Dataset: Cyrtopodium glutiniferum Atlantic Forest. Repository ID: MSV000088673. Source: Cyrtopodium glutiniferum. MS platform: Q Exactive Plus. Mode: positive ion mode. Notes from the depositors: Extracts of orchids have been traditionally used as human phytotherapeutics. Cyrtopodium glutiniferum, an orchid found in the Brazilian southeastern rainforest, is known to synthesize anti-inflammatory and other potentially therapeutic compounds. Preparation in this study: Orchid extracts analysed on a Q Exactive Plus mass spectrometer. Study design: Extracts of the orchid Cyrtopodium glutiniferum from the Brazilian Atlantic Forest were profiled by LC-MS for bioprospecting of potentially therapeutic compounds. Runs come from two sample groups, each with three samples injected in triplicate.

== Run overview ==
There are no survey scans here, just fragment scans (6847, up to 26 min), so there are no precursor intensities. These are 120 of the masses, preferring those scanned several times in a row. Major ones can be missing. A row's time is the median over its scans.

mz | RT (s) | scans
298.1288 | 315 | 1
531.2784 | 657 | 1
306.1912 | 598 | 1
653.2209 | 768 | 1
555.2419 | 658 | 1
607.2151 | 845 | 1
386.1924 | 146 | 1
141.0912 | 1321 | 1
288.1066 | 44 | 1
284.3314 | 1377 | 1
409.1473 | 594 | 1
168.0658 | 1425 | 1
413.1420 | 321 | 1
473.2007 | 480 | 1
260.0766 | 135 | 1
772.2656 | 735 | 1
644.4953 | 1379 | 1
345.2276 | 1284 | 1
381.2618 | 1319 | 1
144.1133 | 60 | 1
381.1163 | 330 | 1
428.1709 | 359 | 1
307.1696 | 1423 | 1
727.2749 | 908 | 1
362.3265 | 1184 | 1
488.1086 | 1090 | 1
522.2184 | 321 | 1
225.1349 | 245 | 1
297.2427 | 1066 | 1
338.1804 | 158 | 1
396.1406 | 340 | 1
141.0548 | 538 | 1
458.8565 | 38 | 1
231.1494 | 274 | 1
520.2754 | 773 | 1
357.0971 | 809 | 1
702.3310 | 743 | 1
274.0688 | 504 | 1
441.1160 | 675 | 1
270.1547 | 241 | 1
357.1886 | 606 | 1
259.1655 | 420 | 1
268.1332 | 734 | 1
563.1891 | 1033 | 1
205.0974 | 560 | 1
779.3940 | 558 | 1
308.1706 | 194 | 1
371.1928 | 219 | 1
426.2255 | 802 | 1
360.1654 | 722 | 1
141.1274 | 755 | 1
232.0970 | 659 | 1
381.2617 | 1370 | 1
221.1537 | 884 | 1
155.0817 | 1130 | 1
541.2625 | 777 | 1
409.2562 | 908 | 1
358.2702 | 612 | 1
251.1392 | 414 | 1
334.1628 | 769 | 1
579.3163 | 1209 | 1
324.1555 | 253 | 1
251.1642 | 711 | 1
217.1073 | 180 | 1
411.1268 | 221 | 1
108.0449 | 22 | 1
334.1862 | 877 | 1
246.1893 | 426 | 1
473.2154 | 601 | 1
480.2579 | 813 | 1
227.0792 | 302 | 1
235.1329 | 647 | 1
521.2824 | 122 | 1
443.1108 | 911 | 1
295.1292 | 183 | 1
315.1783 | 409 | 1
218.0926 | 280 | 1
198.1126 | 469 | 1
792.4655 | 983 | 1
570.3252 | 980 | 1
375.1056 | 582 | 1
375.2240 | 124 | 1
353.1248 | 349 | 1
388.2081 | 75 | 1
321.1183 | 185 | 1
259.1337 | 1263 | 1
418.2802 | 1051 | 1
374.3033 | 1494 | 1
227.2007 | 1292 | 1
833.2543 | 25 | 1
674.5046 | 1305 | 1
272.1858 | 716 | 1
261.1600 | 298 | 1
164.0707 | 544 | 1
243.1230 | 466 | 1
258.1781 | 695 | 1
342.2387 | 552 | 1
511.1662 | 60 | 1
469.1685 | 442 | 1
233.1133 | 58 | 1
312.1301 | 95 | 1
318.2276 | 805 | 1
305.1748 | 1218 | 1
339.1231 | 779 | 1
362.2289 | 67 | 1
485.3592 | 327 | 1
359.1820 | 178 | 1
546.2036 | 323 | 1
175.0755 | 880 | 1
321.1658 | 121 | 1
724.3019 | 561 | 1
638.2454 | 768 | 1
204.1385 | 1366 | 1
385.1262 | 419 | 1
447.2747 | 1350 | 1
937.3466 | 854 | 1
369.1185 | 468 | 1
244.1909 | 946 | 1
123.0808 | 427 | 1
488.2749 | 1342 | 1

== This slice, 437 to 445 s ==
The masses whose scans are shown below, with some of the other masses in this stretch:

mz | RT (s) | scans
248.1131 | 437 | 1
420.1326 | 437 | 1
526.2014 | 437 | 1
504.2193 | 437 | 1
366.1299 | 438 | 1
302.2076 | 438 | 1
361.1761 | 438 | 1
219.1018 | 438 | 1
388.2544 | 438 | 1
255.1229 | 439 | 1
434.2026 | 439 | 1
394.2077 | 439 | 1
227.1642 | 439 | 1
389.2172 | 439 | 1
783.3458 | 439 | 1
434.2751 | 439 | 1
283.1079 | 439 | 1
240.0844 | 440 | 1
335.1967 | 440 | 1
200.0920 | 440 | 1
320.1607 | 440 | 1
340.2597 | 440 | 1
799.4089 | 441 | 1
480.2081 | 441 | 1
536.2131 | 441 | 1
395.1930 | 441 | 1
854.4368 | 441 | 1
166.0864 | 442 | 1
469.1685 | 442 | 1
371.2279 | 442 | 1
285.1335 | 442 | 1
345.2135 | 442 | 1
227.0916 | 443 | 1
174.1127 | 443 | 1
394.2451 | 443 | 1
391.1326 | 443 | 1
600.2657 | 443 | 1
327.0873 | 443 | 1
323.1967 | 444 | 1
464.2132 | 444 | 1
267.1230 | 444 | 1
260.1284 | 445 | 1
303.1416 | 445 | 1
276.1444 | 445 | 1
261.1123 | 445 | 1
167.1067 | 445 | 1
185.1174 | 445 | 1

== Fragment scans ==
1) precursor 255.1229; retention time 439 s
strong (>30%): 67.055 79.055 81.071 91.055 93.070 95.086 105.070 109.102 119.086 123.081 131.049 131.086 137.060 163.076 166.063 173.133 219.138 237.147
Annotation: Losses from the precursor: C5H8O4 to 123.081, C6H10O5 to 93.070. By mass alone: 131.086 C10H11+, 123.081 C8H11O+, 119.086 C9H11+, 109.102 C8H13+, 105.070 C8H9+, 95.086 C7H11+, 93.070 C7H9+, 91.055 C7H7+, 81.071 C6H9+, 79.055 C6H7+. Possible markers: 91.055 (benzyl or tropylium). No formula scored well. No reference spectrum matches.

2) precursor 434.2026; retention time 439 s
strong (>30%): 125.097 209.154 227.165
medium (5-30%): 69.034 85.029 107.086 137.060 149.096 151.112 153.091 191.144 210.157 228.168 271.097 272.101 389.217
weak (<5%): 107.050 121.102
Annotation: Ion C19H32NO10+, likely [M+NH4]+ of C19H28O10; structure open. This scan alone may not settle the call.
Assigned peaks: 69.034 C4H5O+; 85.029 C4H5O2+; 107.050 C7H7O+; 107.086 C8H11+; 121.102 C9H13+; 125.097 C8H13O+; 137.060 C8H9O2+; 149.096 C10H13O+; 151.112 C10H15O+; 153.091 C9H13O2+; 191.144 C13H19O+; 209.154 C13H21O2+; 227.165 C13H23O3+; 271.097 C16H15O4+

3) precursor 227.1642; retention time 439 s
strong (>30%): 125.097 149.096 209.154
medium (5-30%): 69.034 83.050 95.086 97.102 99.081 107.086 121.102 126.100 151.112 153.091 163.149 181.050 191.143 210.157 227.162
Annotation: The ion is C13H23O3+.
Assigned peaks: 69.034 C4H5O+; 83.050 C5H7O+; 95.086 C7H11+; 97.102 C7H13+; 99.081 C6H11O+; 107.086 C8H11+; 121.102 C9H13+; 125.097 C8H13O+; 149.096 C10H13O+; 151.112 C10H15O+; 153.091 C9H13O2+; 163.149 C12H19+; 191.143 C13H19O+; 209.154 C13H21O2+

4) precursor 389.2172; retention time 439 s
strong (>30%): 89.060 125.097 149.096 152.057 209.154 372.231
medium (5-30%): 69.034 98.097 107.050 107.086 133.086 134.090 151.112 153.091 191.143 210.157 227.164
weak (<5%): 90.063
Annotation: Ion C19H33O8+, likely [M+H]+ of C19H32O8; structure open.
Assigned peaks: 69.034 C4H5O+; 89.060 C4H9O2+; 107.050 C7H7O+; 107.086 C8H11+; 125.097 C8H13O+; 133.086 C6H13O3+; 149.096 C10H13O+; 151.112 C10H15O+; 153.091 C9H13O2+; 191.143 C13H19O+; 209.154 C13H21O2+

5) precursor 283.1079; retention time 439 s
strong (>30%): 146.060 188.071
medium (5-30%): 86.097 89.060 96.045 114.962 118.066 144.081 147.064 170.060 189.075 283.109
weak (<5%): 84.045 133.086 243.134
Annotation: The ion is C16H15N2O3+.
Candidates for C16H15N2O3 [M]+, with the chance of each: O=C(O)C(Cc1c[nH]c2ccccc12)[n+]1cccc(O)c1 (in silico): 0.23; none of these: 0.77
Assigned peaks: 96.045 C5H6NO+; 118.066 C8H8N+; 144.081 C10H10N+; 146.060 C9H8NO+; 170.060 C11H8NO+; 188.071 C11H10NO2+; 283.109 C16H15N2O3+ (precursor)

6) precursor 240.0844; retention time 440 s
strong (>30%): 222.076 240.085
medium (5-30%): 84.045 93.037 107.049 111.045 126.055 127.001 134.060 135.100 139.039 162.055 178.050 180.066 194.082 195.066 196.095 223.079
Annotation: The ion is C9H15NNaO5+. Another ion of the same compound would help confirm this.

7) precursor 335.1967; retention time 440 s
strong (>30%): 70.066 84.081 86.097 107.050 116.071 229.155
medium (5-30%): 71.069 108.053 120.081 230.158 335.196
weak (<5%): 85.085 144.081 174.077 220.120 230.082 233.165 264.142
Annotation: Ion C18H27N2O4+, likely [M+H]+ of C18H26N2O4; structure open. Likely class: Carboxylic acids and derivatives.
Assigned peaks: 70.066 C4H8N+; 84.081 C5H10N+; 86.097 C5H12N+; 107.050 C7H7O+; 116.071 C5H10NO2+; 120.081 C8H10N+; 144.081 C10H10N+; 174.077 C7H12NO4+; 229.155 C11H21N2O3+; 233.165 C14H21N2O+; 335.196 C18H27N2O4+ (precursor)

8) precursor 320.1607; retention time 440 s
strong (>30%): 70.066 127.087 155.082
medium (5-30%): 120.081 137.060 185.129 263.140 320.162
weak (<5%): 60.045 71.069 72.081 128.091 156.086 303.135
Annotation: [M+H]+ of C16H21N3O4; probably Gly-Pro-Phe, NCC(=O)N1CCCC1C(=O)NC(Cc1ccccc1)C(=O)O or a near isomer. Likely class: Polypeptides.
Assigned peaks: 60.045 C2H6NO+; 70.066 C4H8N+; 72.081 C4H10N+; 120.081 C8H10N+; 127.087 C6H11N2O+; 137.060 C8H9O2+; 155.082 C7H11N2O2+; 185.129 C9H17N2O2+; 263.140 C14H19N2O3+; 320.162 C16H22N3O4+ (precursor)

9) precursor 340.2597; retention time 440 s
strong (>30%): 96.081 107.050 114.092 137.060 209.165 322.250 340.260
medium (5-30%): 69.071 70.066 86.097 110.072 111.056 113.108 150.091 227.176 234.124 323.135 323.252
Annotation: Ion C18H34N3O3+, likely [M+H]+ of C18H33N3O3; structure open.
Candidates for C18H33N3O3 [M+H]+, with the chance of each: O=C1CCCCCNC(=O)CCCCCNC(=O)CCCCCN1: 0.42; none of these: 0.58
Assigned peaks: 69.071 C5H9+; 70.066 C4H8N+; 86.097 C5H12N+; 96.081 C6H10N+; 107.050 C7H7O+; 110.072 C5H8N3+; 111.056 C5H7N2O+; 113.108 C6H13N2+; 114.092 C6H12NO+; 137.060 C8H9O2+; 150.091 C9H12NO+; 209.165 C12H21N2O+; 227.176 C12H23N2O2+; 322.250 C18H32N3O2+; 340.260 C18H34N3O3+ (precursor)

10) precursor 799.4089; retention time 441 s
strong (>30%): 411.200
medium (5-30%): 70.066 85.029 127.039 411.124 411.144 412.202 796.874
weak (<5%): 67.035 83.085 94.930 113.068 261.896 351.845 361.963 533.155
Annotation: Elutes with scan 4, and together they fit one molecule, C19H32O8, as [M+H]+ there and [2M+Na]+ here. Without that clue: By mass alone: 85.029 C4H5O2+, 70.066 C4H8N+. No formula scored well. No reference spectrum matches.

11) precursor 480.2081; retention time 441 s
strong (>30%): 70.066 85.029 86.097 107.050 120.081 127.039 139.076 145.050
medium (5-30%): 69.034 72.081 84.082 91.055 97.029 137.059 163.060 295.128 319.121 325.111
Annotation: The ion is C20H34NO12+. This scan alone may not settle the call.
Assigned peaks: 69.034 C4H5O+; 85.029 C4H5O2+; 91.055 C7H7+; 97.029 C5H5O2+; 107.050 C7H7O+; 127.039 C6H7O3+; 137.059 C8H9O2+; 139.076 C8H11O2+; 145.050 C6H9O4+; 163.060 C6H11O5+

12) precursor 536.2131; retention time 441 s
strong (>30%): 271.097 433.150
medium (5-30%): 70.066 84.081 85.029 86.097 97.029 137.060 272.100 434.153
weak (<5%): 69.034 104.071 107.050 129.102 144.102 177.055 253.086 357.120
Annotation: By mass alone: 97.029 C5H5O2+, 86.097 C5H12N+, 85.029 C4H5O2+, 84.081 C5H10N+, 70.066 C4H8N+. Possible markers: 84.081 (lysine or pipecolate immonium). No formula scored well. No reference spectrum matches.

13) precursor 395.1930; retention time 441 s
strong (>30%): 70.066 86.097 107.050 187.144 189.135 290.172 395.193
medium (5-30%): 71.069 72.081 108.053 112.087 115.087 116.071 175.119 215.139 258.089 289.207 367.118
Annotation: Ion C18H27N4O6+, likely [M+H]+ of C18H26N4O6; structure open. This scan alone may not settle the call.
Assigned peaks: 70.066 C4H8N+; 72.081 C4H10N+; 86.097 C5H12N+; 107.050 C7H7O+; 112.087 C5H10N3+; 115.087 C5H11N2O+; 116.071 C5H10NO2+; 175.119 C6H15N4O2+; 187.144 C9H19N2O2+; 189.135 C7H17N4O2+; 215.139 C10H19N2O3+; 258.089 C15H14O4+•; 290.172 C12H24N3O5+; 395.193 C18H27N4O6+ (precursor)

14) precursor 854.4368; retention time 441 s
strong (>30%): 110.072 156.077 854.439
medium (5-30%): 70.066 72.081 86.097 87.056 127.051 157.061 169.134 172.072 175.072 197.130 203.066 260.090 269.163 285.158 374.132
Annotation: Best ion formula, uncertain: C36H60N11O13+.
Assigned peaks: 70.066 C4H8N+; 72.081 C4H10N+; 86.097 C5H12N+; 87.056 C3H7N2O+; 110.072 C5H8N3+; 127.051 C5H7N2O2+; 156.077 C6H10N3O2+; 157.061 C6H9N2O3+; 169.134 C9H17N2O+; 172.072 C6H10N3O3+; 175.072 C6H11N2O4+; 197.130 C10H17N2O2+; 203.066 C7H11N2O5+; 260.090 C10H10N7O2+; 269.163 C12H21N4O3+; 374.132 C13H20N5O8+; 854.439 C36H60N11O13+ (precursor)

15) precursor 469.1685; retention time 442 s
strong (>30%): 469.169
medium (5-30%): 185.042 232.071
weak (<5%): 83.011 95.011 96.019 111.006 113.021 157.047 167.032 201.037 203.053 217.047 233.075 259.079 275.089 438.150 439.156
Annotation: [M+Na]+ of C20H30O11; a weak lead is COc1cc(C=CCO)cc(OC)c1OC(CO)COC1OC(CO)C(O)C(O)C1O or something close to it. Likely class: Organooxygen compounds.
Assigned peaks: 83.011 C2H4NaO2+; 95.011 C3H4NaO2+; 111.006 C3H4NaO3+; 113.021 C3H6NaO3+; 157.047 C5H10NaO4+; 185.042 C6H10NaO5+; 201.037 C6H10NaO6+; 203.053 C6H12NaO6+; 232.071 C11H13NaO4+•; 438.150 C19H27NaO10+•; 469.169 C20H30NaO11+ (precursor)

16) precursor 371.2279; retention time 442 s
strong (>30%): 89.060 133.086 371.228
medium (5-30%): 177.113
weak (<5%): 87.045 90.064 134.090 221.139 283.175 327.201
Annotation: Octaethylene glycol, OCCOCCOCCOCCOCCOCCOCCOCCO; C16H34O9, [M+H]+. No standard was run. Likely class: Organooxygen compounds.
Candidates for C16H34O9 [M+H]+, with the chance of each: Octaethylene glycol, OCCOCCOCCOCCOCCOCCOCCOCCO: 0.92; none of these: 0.08
Assigned peaks: 87.045 C4H7O2+; 89.060 C4H9O2+ (*CCOCCO); 133.086 C6H13O3+ (*CCOCCOCCO); 177.113 C8H17O4+ (*CCOCCOCCOCCO); 371.228 C16H35O9+ (precursor)

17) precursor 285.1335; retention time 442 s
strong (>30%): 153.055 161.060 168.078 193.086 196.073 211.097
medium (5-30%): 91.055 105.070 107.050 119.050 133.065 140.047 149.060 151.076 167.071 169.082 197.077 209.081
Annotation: Ion C14H21O6+, likely [M+H]+ of C14H20O6; structure open.
Assigned peaks: 91.055 C7H7+; 105.070 C8H9+; 107.050 C7H7O+; 119.050 C8H7O+; 133.065 C9H9O+; 149.060 C9H9O2+; 151.076 C9H11O2+; 153.055 C8H9O3+; 167.071 C9H11O3+; 168.078 C9H12O3+•; 193.086 C11H13O3+; 196.073 C10H12O4+•; 209.081 C11H13O4+; 211.097 C11H15O4+

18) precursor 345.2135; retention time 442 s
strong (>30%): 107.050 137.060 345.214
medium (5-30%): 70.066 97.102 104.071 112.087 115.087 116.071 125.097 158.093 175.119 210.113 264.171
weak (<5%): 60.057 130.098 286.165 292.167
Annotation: Ion C15H29N4O5+, likely [M+H]+ of C15H28N4O5; structure open.
Candidates for C15H28N4O5 [M+H]+, with the chance of each: N=C(N)NCCCC(NC(=O)CCCCCCCC(=O)O)C(=O)O (in silico): 0.21; none of these: 0.79
Assigned peaks: 70.066 C4H8N+; 97.102 C7H13+; 104.071 C4H10NO2+; 107.050 C7H7O+; 112.087 C5H10N3+; 115.087 C5H11N2O+; 116.071 C5H10NO2+; 125.097 C8H13O+; 130.098 C5H12N3O+; 137.060 C8H9O2+; 158.093 C6H12N3O2+; 175.119 C6H15N4O2+; 210.113 C11H16NO3+; 264.171 C14H22N3O2+; 292.167 C15H22N3O3+; 345.214 C15H29N4O5+ (precursor)

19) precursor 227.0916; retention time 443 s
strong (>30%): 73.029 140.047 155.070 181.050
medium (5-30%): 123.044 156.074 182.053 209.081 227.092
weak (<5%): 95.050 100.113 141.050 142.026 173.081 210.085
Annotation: Ion C11H15O5+, likely [M+H]+ of C11H14O5; structure open. Likely class: Organooxygen compounds.
Candidates for C11H14O5 [M+H]+, with the chance of each: COc1cc(C(=O)CCO)cc(OC)c1O: 0.62; none of these: 0.38
Assigned peaks: 73.029 C3H5O2+; 123.044 C7H7O2+; 140.047 C7H8O3+•; 155.070 C8H11O3+; 173.081 C8H13O4+; 181.050 C9H9O4+; 209.081 C11H13O4+; 227.092 C11H15O5+ (precursor)

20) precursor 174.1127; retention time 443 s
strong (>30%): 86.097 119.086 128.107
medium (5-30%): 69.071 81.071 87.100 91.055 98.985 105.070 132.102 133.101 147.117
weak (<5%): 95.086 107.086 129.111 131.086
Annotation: Ion C8H16NO3+, likely [M+H]+ of C8H15NO3; structure open. Likely class: Carboxylic acids and derivatives.
Candidates for C8H15NO3 [M+H]+, with the chance of each: N-acetyl-l-leucine, CC(=O)NC(CC(C)C)C(=O)O: 0.25; N-Acetyl-allo-isoleucine, CCC(C)C(NC(C)=O)C(=O)O: 0.06; N-acetyl-d-norleucine, CCCCC(NC(C)=O)C(=O)O: 0.05; none of these: 0.64
Assigned peaks: 69.071 C5H9+; 81.071 C6H9+; 86.097 C5H12N+; 91.055 C7H7+; 95.086 C7H11+; 128.107 C7H14NO+; 132.102 C6H14NO2+

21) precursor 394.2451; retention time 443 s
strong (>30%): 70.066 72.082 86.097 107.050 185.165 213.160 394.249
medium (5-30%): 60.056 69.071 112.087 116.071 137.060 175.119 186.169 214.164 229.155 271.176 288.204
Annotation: By mass alone: 116.071 C5H10NO2+, 112.087 C5H10N3+, 107.050 C7H7O+, 86.097 C5H12N+, 72.082 C4H10N+, 70.066 C4H8N+, 69.071 C5H9+. Possible markers: 86.097 (leucine or isoleucine immonium), 70.066 (proline immonium). Tentative formulas, best first: C19H32N5O4+ 0.36. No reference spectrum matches.

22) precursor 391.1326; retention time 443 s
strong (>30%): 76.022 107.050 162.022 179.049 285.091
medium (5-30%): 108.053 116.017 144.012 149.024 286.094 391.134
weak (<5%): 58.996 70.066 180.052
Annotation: Ion C19H23N2O5S+, likely [M+H]+ of C19H22N2O5S; structure open. Likely class: Carboxylic acids and derivatives.
Assigned peaks: 70.066 C4H8N+; 76.022 C2H6NS+; 107.050 C7H7O+; 116.017 C4H6NOS+; 144.012 C5H6NO2S+; 149.024 C8H5O3+; 162.022 C5H8NO3S+; 179.049 C5H11N2O3S+; 285.091 C12H17N2O4S+; 391.134 C19H23N2O5S+ (precursor)

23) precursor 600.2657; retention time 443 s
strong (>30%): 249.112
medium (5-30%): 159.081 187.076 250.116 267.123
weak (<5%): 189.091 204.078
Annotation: Lyoniresinol 9'-glucoside, C28H38O13, [M+NH4]+, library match (level 2). SMILES COc1cc(C2c3c(cc(OC)c(O)c3OC)CC(CO)C2COC2OC(CO)C(O)C(O)C2O)cc(OC)c1O Ambiguous: COc1cc(C2c3cc(OC)c(OC4OC(CO)C(O)C(O)C4O)c(OC)c3CC(CO)C2CO)cc(OC)c1O fits too. Compound class: Lignans, neolignans and related compounds / Lignan glycosides.
Assigned peaks: 159.081 C11H11O+; 187.076 C12H11O2+; 189.091 C12H13O2+; 249.112 C14H17O4+; 267.123 C14H19O5+

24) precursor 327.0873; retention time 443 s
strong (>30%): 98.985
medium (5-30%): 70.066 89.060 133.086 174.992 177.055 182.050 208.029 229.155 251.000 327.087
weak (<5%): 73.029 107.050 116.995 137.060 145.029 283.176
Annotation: By mass alone: 133.086 C6H13O3+, 89.060 C4H9O2+, 70.066 C4H8N+. Possible markers: 89.060 (polyethylene glycol unit). No formula scored well. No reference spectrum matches.

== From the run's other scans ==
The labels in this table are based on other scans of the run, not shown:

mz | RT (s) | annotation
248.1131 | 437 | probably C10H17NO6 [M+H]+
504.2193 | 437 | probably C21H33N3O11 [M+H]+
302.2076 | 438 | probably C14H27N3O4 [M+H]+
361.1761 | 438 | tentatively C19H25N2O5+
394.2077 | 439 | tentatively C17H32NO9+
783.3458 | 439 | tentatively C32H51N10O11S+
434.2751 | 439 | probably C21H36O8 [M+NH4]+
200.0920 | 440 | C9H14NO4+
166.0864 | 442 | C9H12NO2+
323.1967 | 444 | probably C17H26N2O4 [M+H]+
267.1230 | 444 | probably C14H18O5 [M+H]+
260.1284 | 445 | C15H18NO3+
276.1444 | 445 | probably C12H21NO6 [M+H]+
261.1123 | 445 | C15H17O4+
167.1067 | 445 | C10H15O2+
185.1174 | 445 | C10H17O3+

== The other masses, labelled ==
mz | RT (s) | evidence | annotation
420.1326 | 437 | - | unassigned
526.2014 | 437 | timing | probably [M+Na]+ of the molecule that gives 504.2193 (C21H33N3O11)
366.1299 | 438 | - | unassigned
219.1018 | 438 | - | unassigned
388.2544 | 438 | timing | probably [M+NH4]+ of the molecule that gives 371.2279 (Octaethylene glycol), usually a lab contaminant
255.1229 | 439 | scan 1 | unassigned
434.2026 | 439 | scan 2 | probably C19H28O10 [M+NH4]+
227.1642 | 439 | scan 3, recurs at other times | C13H23O3+ (perhaps background, or a peak's tail)
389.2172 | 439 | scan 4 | probably C19H32O8 [M+H]+
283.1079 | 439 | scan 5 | C16H15N2O3+
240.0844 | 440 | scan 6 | probably C9H15NNaO5+
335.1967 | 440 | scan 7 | probably C18H26N2O4 [M+H]+
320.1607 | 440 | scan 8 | likely Gly-Pro-Phe or an isomer, C16H21N3O4 [M+H]+
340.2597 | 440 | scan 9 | probably C18H33N3O3 [M+H]+
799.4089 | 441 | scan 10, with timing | probably [2M+Na]+ of the molecule that gives 389.2172 (C19H32O8)
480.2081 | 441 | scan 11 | probably C20H34NO12+
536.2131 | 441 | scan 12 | unassigned
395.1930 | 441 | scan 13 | probably C18H26N4O6 [M+H]+
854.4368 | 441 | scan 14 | tentatively C36H60N11O13+
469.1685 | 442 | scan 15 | tentatively COc1cc(C=CCO)cc(OC)c1OC(CO)COC1OC(CO)C(O)C(O)C1O or an isomer, C20H30O11 [M+Na]+
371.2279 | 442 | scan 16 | Octaethylene glycol, C16H34O9 [M+H]+, usually a lab contaminant
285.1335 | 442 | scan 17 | probably C14H20O6 [M+H]+
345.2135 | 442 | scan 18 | probably C15H28N4O5 [M+H]+
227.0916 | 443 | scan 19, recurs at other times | probably C11H14O5 [M+H]+ (perhaps background, or a peak's tail)
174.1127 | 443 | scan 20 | probably C8H15NO3 [M+H]+
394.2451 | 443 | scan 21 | unassigned
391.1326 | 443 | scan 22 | probably C19H22N2O5S [M+H]+
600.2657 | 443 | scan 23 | putatively Lyoniresinol 9'-glucoside or an isomer, C28H38O13 [M+NH4]+
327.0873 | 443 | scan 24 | unassigned
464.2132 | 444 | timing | probably [M+NH4]+ of the molecule that gives 469.1685 (C20H30O11)
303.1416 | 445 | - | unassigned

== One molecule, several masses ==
- At 437 s, 2 masses probably come from one molecule, C21H33N3O11: 504.2193 [M+H]+ and 526.2014 [M+Na]+.
- At 439 s, 2 masses probably come from one molecule, C19H32O8: 389.2172 [M+H]+ and 799.4089 [2M+Na]+.
- At 442 s, 2 masses probably come from one molecule, tentatively COc1cc(C=CCO)cc(OC)c1OC(CO)COC1OC(CO)C(O)C(O)C1O or an isomer (C20H30O11): 469.1685 [M+Na]+ and 464.2132 [M+NH4]+.
- At 442 s, 2 masses probably come from one molecule, Octaethylene glycol (C16H34O9), usually a lab contaminant: 371.2279 [M+H]+ and 388.2544 [M+NH4]+.